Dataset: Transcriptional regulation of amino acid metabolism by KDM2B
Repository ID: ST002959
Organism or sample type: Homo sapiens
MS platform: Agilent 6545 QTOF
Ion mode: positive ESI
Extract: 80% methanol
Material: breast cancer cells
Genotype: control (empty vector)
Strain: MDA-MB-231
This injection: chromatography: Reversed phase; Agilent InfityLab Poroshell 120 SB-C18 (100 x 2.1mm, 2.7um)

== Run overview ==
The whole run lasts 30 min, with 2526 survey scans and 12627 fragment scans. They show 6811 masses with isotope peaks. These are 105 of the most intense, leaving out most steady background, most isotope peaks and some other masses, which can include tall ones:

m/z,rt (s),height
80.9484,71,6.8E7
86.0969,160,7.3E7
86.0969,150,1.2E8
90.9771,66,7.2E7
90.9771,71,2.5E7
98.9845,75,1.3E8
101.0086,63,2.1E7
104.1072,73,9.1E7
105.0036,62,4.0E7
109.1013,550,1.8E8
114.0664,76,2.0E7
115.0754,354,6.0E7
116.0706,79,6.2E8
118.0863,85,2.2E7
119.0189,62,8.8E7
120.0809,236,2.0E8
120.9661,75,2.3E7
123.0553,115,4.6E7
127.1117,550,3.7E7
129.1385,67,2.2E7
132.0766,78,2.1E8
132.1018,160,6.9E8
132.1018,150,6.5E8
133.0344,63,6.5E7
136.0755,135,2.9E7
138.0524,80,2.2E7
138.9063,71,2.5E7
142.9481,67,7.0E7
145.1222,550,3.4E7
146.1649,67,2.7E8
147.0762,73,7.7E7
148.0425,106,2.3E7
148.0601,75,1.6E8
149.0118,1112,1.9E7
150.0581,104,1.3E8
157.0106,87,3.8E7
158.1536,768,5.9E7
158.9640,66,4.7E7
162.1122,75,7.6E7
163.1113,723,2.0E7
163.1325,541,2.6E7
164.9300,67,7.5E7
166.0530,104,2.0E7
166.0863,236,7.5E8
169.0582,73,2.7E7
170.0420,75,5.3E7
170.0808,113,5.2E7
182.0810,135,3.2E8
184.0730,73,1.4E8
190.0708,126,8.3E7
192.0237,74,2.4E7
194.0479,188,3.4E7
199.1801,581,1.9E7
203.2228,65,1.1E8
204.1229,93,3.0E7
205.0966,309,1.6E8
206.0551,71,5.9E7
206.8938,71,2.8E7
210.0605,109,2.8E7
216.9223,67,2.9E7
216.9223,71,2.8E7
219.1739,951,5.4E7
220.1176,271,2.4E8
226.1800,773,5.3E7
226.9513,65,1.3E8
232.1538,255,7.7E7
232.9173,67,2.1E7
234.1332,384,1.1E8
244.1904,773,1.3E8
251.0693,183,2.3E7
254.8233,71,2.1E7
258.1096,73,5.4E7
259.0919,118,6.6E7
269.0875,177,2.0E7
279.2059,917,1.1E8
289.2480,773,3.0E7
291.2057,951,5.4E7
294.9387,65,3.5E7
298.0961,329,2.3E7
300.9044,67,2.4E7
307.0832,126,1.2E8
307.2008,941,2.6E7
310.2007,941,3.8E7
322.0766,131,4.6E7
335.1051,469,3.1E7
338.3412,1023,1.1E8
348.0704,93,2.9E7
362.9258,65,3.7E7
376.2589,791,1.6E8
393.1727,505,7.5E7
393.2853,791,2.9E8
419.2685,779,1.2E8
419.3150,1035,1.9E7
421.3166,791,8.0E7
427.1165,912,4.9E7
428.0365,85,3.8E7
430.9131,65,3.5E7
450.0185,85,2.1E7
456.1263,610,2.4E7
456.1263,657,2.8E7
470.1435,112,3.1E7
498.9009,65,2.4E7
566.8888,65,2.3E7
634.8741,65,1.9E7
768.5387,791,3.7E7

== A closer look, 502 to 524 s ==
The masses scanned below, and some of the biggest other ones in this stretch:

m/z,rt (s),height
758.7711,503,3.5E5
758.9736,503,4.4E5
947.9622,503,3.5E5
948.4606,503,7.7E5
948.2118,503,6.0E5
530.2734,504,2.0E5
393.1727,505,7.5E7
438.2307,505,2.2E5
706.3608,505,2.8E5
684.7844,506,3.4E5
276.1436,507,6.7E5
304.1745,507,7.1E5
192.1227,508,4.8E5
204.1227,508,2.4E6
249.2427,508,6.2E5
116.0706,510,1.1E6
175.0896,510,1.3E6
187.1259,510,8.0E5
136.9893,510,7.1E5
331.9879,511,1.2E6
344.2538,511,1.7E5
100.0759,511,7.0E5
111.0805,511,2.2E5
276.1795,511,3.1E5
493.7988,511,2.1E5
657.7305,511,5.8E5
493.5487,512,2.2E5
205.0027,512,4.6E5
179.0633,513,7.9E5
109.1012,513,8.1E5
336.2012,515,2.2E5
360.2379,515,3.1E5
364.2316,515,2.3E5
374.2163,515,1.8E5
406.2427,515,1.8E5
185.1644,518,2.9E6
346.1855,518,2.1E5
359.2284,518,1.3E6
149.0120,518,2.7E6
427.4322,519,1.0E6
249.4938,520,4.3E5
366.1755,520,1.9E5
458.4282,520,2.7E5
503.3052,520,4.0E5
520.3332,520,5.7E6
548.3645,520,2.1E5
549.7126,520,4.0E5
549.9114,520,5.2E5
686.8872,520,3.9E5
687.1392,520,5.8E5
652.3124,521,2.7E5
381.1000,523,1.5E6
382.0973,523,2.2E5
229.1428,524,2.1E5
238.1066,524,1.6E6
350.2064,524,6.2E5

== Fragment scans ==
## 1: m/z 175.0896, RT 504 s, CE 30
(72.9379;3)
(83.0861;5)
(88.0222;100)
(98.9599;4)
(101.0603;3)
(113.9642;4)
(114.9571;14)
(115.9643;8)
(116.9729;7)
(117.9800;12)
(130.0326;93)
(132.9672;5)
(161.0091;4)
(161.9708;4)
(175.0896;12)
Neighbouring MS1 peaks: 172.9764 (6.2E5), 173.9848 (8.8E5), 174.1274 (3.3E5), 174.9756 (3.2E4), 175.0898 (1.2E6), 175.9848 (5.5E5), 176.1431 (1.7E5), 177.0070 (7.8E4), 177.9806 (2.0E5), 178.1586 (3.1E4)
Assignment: C7H15N2OS+; most likely C7H14N2OS as [M+H]+. No structure assigned. Confidence 0.88.
Fragment ions:
m/z 175.0896 precursor
m/z 130.0326 C5H8NOS+ (loss of C2H7N)
m/z 88.0222 C3H6NS+ (loss of C4H9NO)
m/z 83.0861 C6H11+ (loss of CH4N2OS)
Candidates for C7H14N2OS [M+H]+, with the chance of each:
0.36 N,N-dimethylmorpholine-4-carbothioamide, CN(C)C(=S)N1CCOCC1
0.64 something else

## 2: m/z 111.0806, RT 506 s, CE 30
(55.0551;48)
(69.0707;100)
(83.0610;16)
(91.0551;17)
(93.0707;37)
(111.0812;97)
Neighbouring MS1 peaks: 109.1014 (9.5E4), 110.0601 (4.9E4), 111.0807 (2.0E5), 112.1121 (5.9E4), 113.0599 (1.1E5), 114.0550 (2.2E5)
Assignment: Ion formula C7H11O+; adduct and structure open. May be an in-source fragment. Confidence 1.00.
Fragment ions:
m/z 111.0812 precursor
m/z 93.0707 C7H9+ (loss of H2O)
m/z 69.0707 C5H9+ (loss of C2H2O)
m/z 55.0551 C4H7+ (loss of C3H4O)

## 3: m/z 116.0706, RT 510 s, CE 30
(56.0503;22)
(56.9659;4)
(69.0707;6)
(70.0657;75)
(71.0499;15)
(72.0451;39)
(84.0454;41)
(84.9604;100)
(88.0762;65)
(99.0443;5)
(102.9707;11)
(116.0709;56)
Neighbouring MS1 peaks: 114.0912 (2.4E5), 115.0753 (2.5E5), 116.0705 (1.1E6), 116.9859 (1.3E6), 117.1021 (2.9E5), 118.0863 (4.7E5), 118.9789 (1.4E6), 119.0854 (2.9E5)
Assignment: C5H10NO2+; most likely C5H9NO2 as [M+H]+. No structure assigned. Confidence 0.77.
Fragment ions:
m/z 116.0709 precursor
m/z 99.0443 C5H7O2+ (loss of NH3)
m/z 88.0762 C4H10NO+ (loss of CO)
m/z 84.0454 C4H6NO+ (loss of CH4O)
m/z 72.0451 C3H6NO+ (loss of C2H4O)
m/z 71.0499 C4H7O+ (loss of CH3NO)
m/z 70.0657 C4H8N+ (loss of CH2O2)
m/z 56.0503 C3H6N+ (loss of C2H4O2)

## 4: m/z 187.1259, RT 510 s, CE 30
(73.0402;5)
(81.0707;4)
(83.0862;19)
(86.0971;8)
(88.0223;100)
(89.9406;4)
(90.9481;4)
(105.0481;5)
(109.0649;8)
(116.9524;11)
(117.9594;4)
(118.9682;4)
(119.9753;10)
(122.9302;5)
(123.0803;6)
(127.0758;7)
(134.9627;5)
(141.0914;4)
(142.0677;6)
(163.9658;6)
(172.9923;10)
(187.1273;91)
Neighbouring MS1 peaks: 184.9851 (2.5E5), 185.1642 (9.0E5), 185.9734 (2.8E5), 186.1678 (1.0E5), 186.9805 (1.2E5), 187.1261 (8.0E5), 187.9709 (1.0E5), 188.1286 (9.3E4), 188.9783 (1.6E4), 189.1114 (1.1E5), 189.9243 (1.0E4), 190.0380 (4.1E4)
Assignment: [M+H]+ of C9H18N2S; best candidate, uncertain: 3-cyclohexyl-1,1-dimethylthiourea, CN(C)C(=S)NC1CCCCC1. This scan alone may not settle the call. Confidence 0.57.
Fragment ions:
m/z 187.1273 precursor
m/z 105.0481 C3H9N2S+ (loss of C6H10)
m/z 88.0223 C3H6NS+ (loss of C6H13N)
m/z 86.0971 C5H12N+
m/z 83.0862 C6H11+
m/z 81.0707 C6H9+
Candidates for C9H18N2S [M+H]+, with the chance of each:
0.57 3-cyclohexyl-1,1-dimethylthiourea, CN(C)C(=S)NC1CCCCC1
0.43 something else

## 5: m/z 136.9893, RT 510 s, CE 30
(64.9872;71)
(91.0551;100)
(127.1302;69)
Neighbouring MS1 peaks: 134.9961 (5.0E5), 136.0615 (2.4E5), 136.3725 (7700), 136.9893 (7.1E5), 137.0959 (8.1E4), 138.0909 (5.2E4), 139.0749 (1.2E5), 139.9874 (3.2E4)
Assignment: Reads as iron adduct ion (FeC2H9O3+). This scan alone may not settle the call. Confidence 0.93.

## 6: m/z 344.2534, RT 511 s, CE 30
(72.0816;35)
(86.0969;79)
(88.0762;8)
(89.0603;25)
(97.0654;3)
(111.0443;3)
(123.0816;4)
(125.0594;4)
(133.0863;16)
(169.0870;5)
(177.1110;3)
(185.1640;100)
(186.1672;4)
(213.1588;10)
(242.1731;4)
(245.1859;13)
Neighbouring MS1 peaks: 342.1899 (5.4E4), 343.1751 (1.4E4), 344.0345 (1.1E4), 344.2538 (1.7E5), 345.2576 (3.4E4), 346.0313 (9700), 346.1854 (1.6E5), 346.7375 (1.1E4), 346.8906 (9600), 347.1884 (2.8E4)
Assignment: Ion formula C17H34N3O4+; adduct and structure open. Confidence 1.00. Likely class: Polypeptides.
Fragment ions:
m/z 245.1859 C12H25N2O3+ (loss of C5H9NO)
m/z 169.0870 C9H13O3+
m/z 125.0594 C7H9O2+
m/z 123.0816 C8H11O+
m/z 88.0762 C4H10NO+
m/z 86.0969 C5H12N+
m/z 72.0816 C4H10N+

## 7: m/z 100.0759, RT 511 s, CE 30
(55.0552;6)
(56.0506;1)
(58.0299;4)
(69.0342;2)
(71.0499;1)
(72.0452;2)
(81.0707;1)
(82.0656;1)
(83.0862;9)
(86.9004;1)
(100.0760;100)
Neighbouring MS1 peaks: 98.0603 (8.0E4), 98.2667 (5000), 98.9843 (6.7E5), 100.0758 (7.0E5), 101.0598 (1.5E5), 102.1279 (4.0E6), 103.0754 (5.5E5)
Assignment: Ion formula probably C5H10NO+. Confidence 0.85.
Fragment ions:
m/z 100.0760 precursor
m/z 82.0656 C5H8N+ (loss of H2O)
m/z 72.0452 C3H6NO+ (loss of C2H4)
m/z 71.0499 C4H7O+ (loss of CH3N)
m/z 69.0342 C4H5O+ (loss of CH5N)
m/z 58.0299 C2H4NO+ (loss of C3H6)
m/z 56.0506 C3H6N+ (loss of C2H4O)
m/z 55.0552 C4H7+ (loss of CH3NO)

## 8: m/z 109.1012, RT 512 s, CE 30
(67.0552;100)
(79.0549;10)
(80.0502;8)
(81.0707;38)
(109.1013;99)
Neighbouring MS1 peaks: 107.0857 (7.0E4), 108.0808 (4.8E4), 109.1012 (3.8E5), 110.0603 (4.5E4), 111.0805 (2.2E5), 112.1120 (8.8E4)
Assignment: Ion formula C8H13+; adduct and structure open. Confidence 1.00.
Fragment ions:
m/z 109.1013 precursor
m/z 81.0707 C6H9+ (loss of C2H4)
m/z 79.0549 C6H7+ (loss of C2H6)
m/z 67.0552 C5H7+ (loss of C3H6)

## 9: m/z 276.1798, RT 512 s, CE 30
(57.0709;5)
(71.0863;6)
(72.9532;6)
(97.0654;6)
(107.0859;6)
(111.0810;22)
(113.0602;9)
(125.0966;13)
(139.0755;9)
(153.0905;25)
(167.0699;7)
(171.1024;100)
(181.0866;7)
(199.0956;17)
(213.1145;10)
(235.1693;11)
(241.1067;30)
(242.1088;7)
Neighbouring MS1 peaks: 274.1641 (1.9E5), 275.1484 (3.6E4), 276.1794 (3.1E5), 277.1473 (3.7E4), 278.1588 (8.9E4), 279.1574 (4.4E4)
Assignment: C13H26NO5+; most likely C13H22O5 as [M+NH4]+. No structure assigned. Confidence 0.86.
Fragment ions:
m/z 181.0866 C10H13O3+
m/z 171.1024 C9H15O3+
m/z 139.0755 C8H11O2+
m/z 125.0966 C8H13O+
m/z 113.0602 C6H9O2+
m/z 111.0810 C7H11O+
m/z 107.0859 C8H11+
m/z 97.0654 C6H9O+
m/z 71.0863 C5H11+
m/z 57.0709 C4H9+

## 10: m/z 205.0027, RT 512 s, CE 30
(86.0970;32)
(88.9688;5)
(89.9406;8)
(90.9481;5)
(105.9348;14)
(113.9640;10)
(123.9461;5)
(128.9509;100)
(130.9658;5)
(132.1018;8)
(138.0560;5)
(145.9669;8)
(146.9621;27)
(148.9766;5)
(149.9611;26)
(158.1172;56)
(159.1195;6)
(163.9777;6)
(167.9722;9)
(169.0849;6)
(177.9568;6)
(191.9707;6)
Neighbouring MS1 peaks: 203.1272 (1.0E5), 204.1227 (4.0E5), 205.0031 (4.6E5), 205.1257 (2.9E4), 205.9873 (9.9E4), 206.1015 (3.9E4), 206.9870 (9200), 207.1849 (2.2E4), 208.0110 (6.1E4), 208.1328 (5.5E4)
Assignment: Reads as iron adduct ion (FeC5H11NO4+). Confidence 0.96.

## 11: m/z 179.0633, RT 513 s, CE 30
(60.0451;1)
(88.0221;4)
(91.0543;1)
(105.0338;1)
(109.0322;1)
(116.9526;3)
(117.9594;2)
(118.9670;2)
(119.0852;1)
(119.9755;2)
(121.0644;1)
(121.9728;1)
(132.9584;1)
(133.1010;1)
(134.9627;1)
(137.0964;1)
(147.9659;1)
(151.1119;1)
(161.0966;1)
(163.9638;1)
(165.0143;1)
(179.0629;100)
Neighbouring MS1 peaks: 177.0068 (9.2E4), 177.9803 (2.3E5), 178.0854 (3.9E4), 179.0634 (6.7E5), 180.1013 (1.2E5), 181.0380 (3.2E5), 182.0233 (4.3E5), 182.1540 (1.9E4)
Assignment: Reads as inorganic or metal-containing ion. This scan alone may not settle the call. Confidence 0.78.

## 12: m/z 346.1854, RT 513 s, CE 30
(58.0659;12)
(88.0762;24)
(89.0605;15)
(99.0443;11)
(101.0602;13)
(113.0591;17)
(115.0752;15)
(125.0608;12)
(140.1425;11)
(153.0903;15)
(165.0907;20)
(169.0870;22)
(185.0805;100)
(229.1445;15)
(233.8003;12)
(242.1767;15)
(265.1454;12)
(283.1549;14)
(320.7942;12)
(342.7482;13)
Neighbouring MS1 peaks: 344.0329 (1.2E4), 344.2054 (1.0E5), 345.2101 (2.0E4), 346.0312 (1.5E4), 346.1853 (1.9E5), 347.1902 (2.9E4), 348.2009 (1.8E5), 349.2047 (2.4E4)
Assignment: Ion formula C16H28NO7+; adduct and structure open. This scan alone may not settle the call. Confidence 0.94.
Fragment ions:
m/z 283.1549 C15H23O5+ (loss of CH5NO2)
m/z 265.1454 C15H21O4+
m/z 242.1767 C13H24NO3+
m/z 229.1445 C12H21O4+
m/z 185.0805 C9H13O4+
m/z 169.0870 C9H13O3+
m/z 165.0907 C10H13O2+
m/z 125.0608 C7H9O2+
m/z 115.0752 C6H11O2+
m/z 101.0602 C5H9O2+
m/z 99.0443 C5H7O2+
m/z 89.0605 C4H9O2+

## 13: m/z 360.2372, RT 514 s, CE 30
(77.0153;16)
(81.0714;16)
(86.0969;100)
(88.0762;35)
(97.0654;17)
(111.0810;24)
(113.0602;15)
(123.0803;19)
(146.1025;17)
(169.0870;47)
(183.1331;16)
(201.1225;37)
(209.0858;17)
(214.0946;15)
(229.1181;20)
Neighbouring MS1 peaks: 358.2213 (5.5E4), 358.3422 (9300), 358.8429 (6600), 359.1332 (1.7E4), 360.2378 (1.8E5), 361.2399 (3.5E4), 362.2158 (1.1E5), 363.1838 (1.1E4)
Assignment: Ion formula probably C18H34NO6+. Confidence 0.83.
Fragment ions:
m/z 169.0870 C9H13O3+
m/z 123.0803 C8H11O+
m/z 113.0602 C6H9O2+
m/z 111.0810 C7H11O+
m/z 97.0654 C6H9O+
m/z 88.0762 C4H10NO+
m/z 86.0969 C5H12N+
Candidates for C18H33NO6 [M+H]+, with the chance of each:
0.27 CCC(C)C(C(=O)O)N(C(=O)CCCCCO)C(=O)CCCCCO
0.03 CC(C)CC(C(=O)O)N(C(=O)CCCCCO)C(=O)CCCCCO (in silico)
0.70 something else

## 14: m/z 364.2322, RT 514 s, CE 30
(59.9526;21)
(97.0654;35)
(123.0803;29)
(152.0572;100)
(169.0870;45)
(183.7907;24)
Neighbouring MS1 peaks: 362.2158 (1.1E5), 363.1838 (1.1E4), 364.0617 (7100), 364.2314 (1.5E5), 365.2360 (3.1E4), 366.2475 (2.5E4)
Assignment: Ion formula probably C17H34NO7+. This ion alone may not settle the call. Some main peaks are unassigned, so the spectrum may be mixed.

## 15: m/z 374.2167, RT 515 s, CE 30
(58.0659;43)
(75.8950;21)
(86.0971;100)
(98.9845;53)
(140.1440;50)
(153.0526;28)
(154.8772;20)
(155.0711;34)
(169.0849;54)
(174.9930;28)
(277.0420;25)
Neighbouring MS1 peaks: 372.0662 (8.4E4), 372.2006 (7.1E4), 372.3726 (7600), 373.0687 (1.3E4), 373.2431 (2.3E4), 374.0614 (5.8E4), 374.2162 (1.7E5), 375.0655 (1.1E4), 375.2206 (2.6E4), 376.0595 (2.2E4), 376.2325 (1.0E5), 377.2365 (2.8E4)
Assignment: Ion formula probably C18H32NO7+. This scan alone may not settle the call.

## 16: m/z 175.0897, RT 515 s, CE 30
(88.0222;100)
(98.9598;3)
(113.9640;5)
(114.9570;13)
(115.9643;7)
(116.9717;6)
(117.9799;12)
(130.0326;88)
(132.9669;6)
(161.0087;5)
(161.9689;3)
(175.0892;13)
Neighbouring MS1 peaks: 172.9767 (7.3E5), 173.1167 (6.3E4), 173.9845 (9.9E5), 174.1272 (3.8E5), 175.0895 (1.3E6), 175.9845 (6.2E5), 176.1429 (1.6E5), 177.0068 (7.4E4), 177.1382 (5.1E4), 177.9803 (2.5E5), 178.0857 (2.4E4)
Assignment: C7H15N2OS+; most likely C7H14N2OS as [M+H]+. No structure assigned. Confidence 0.89.
Fragment ions:
m/z 175.0892 precursor
m/z 130.0326 C5H8NOS+ (loss of C2H7N)
m/z 88.0222 C3H6NS+ (loss of C4H9NO)
Candidates for C7H14N2OS [M+H]+, with the chance of each:
0.37 N,N-dimethylmorpholine-4-carbothioamide, CN(C)C(=S)N1CCOCC1
0.63 something else

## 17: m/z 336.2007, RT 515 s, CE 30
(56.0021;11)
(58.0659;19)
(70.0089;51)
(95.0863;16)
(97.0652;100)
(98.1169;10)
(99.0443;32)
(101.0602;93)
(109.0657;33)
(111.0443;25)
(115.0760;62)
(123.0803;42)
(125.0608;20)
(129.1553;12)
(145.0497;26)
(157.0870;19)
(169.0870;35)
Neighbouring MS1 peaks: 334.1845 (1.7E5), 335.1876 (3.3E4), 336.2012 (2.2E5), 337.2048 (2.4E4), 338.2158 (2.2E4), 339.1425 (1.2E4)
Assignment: C15H30NO7+; most likely C15H26O7 as [M+NH4]+. No structure assigned. Confidence 0.84.
Fragment ions:
m/z 169.0870 C9H13O3+
m/z 157.0870 C8H13O3+
m/z 145.0497 C6H9O4+
m/z 125.0608 C7H9O2+
m/z 123.0803 C8H11O+
m/z 115.0760 C6H11O2+
m/z 111.0443 C6H7O2+
m/z 109.0657 C7H9O+
m/z 101.0602 C5H9O2+
m/z 99.0443 C5H7O2+
m/z 97.0652 C6H9O+
m/z 95.0863 C7H11+

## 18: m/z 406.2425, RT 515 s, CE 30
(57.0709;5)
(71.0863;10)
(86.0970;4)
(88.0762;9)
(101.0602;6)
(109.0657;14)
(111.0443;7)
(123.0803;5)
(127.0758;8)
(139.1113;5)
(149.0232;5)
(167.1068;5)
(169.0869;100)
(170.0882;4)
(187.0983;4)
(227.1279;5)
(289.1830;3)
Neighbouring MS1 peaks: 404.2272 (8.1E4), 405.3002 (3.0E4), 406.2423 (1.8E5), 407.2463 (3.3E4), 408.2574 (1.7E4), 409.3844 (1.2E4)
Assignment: Level 4: C19H36NO8+.
Fragment ions:
m/z 227.1279 C12H19O4+
m/z 169.0869 C9H13O3+
m/z 167.1068 C10H15O2+
m/z 149.0232 C8H5O3+
m/z 139.1113 C9H15O+
m/z 127.0758 C7H11O2+
m/z 123.0803 C8H11O+
m/z 111.0443 C6H7O2+
m/z 109.0657 C7H9O+
m/z 101.0602 C5H9O2+
m/z 71.0863 C5H11+
m/z 57.0709 C4H9+

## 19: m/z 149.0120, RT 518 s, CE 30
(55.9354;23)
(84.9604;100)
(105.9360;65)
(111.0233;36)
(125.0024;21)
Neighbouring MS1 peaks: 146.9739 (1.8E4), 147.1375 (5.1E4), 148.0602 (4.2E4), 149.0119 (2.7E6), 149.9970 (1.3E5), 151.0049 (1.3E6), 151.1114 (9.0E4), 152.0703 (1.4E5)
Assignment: Reads as inorganic or metal-containing ion. Confidence 0.80.

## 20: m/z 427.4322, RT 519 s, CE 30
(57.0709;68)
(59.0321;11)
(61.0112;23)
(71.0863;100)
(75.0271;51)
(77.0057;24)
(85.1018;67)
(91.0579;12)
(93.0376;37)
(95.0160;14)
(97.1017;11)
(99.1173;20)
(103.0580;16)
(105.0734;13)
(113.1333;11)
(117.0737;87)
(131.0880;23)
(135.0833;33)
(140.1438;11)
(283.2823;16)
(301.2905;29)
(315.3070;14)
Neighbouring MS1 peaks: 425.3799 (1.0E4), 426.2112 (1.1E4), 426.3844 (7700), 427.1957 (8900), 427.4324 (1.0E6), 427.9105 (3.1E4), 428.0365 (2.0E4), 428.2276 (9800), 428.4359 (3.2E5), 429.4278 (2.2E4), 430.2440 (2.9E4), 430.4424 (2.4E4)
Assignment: Low-mass fragments fit 140.1438 C9H18N+, 113.1333 C8H17+, 99.1173 C7H15+, 97.1017 C7H13+, 85.1018 C6H13+, 71.0863 C5H11+.

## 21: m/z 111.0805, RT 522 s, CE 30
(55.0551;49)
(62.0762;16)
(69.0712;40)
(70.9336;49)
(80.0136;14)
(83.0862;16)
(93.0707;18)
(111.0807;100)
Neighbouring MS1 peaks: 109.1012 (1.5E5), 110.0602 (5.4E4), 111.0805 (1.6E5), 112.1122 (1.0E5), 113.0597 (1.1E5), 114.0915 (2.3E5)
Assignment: Ion formula C7H11O+; adduct and structure open. This scan alone may not settle the call.

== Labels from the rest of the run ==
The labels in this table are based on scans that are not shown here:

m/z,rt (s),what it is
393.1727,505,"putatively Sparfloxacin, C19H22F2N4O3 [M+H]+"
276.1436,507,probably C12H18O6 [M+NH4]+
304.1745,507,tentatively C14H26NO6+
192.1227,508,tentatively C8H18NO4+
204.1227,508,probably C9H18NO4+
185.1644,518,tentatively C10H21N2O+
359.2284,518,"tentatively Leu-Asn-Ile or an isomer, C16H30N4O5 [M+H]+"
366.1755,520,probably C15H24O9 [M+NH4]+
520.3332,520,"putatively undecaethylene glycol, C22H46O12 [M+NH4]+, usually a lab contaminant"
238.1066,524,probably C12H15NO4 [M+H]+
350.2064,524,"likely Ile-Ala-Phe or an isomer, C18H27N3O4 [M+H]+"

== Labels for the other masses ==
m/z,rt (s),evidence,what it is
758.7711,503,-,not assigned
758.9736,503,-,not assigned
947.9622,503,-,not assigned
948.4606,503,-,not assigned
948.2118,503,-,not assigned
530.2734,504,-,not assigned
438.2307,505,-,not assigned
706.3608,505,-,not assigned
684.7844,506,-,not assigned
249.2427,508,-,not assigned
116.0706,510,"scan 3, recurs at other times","probably C5H9NO2 [M+H]+ (perhaps background, or a peak's tail)"
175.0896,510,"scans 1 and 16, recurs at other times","probably C7H14N2OS [M+H]+ (perhaps background, or a peak's tail)"
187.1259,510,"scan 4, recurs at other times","tentatively 3-cyclohexyl-1,1-dimethylthiourea, C9H18N2S [M+H]+ (perhaps background, or a peak's tail)"
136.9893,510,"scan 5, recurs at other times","probably an iron adduct ion (perhaps background, or a peak's tail)"
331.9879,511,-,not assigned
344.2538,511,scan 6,C17H34N3O4+
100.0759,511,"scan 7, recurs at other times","tentatively C5H10NO+ (perhaps background, or a peak's tail)"
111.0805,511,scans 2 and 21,C7H11O+
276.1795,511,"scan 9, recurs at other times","probably C13H22O5 [M+NH4]+ (perhaps background, or a peak's tail)"
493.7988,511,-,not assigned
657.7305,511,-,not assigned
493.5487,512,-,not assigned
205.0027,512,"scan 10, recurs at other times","probably an iron adduct ion (perhaps background, or a peak's tail)"
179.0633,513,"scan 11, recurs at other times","probably an inorganic or metal-containing ion (perhaps background, or a peak's tail)"
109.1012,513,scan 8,C8H13+
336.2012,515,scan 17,probably C15H26O7 [M+NH4]+
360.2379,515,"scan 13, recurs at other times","tentatively C18H34NO6+ (perhaps background, or a peak's tail)"
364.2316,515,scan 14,tentatively C17H34NO7+ (the spectrum may be mixed)
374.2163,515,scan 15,tentatively C18H32NO7+
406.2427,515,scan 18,C19H36NO8+
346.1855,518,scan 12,probably C16H28NO7+
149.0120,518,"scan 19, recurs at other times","probably an inorganic or metal-containing ion (perhaps background, or a peak's tail)"
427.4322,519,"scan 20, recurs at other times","not assigned (perhaps background, or a peak's tail)"
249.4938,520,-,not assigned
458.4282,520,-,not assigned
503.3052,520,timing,"probably [M+H]+ of the molecule that gives 520.3332 (putatively undecaethylene glycol), usually a lab contaminant"
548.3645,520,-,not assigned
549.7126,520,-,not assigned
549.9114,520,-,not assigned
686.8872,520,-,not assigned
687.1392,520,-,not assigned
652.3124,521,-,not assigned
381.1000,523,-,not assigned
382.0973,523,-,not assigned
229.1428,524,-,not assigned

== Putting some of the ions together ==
- At 520 s, 2 masses probably come from one molecule, putatively undecaethylene glycol (C22H46O12), usually a lab contaminant: 520.3332 [M+NH4]+ and 503.3052 [M+H]+.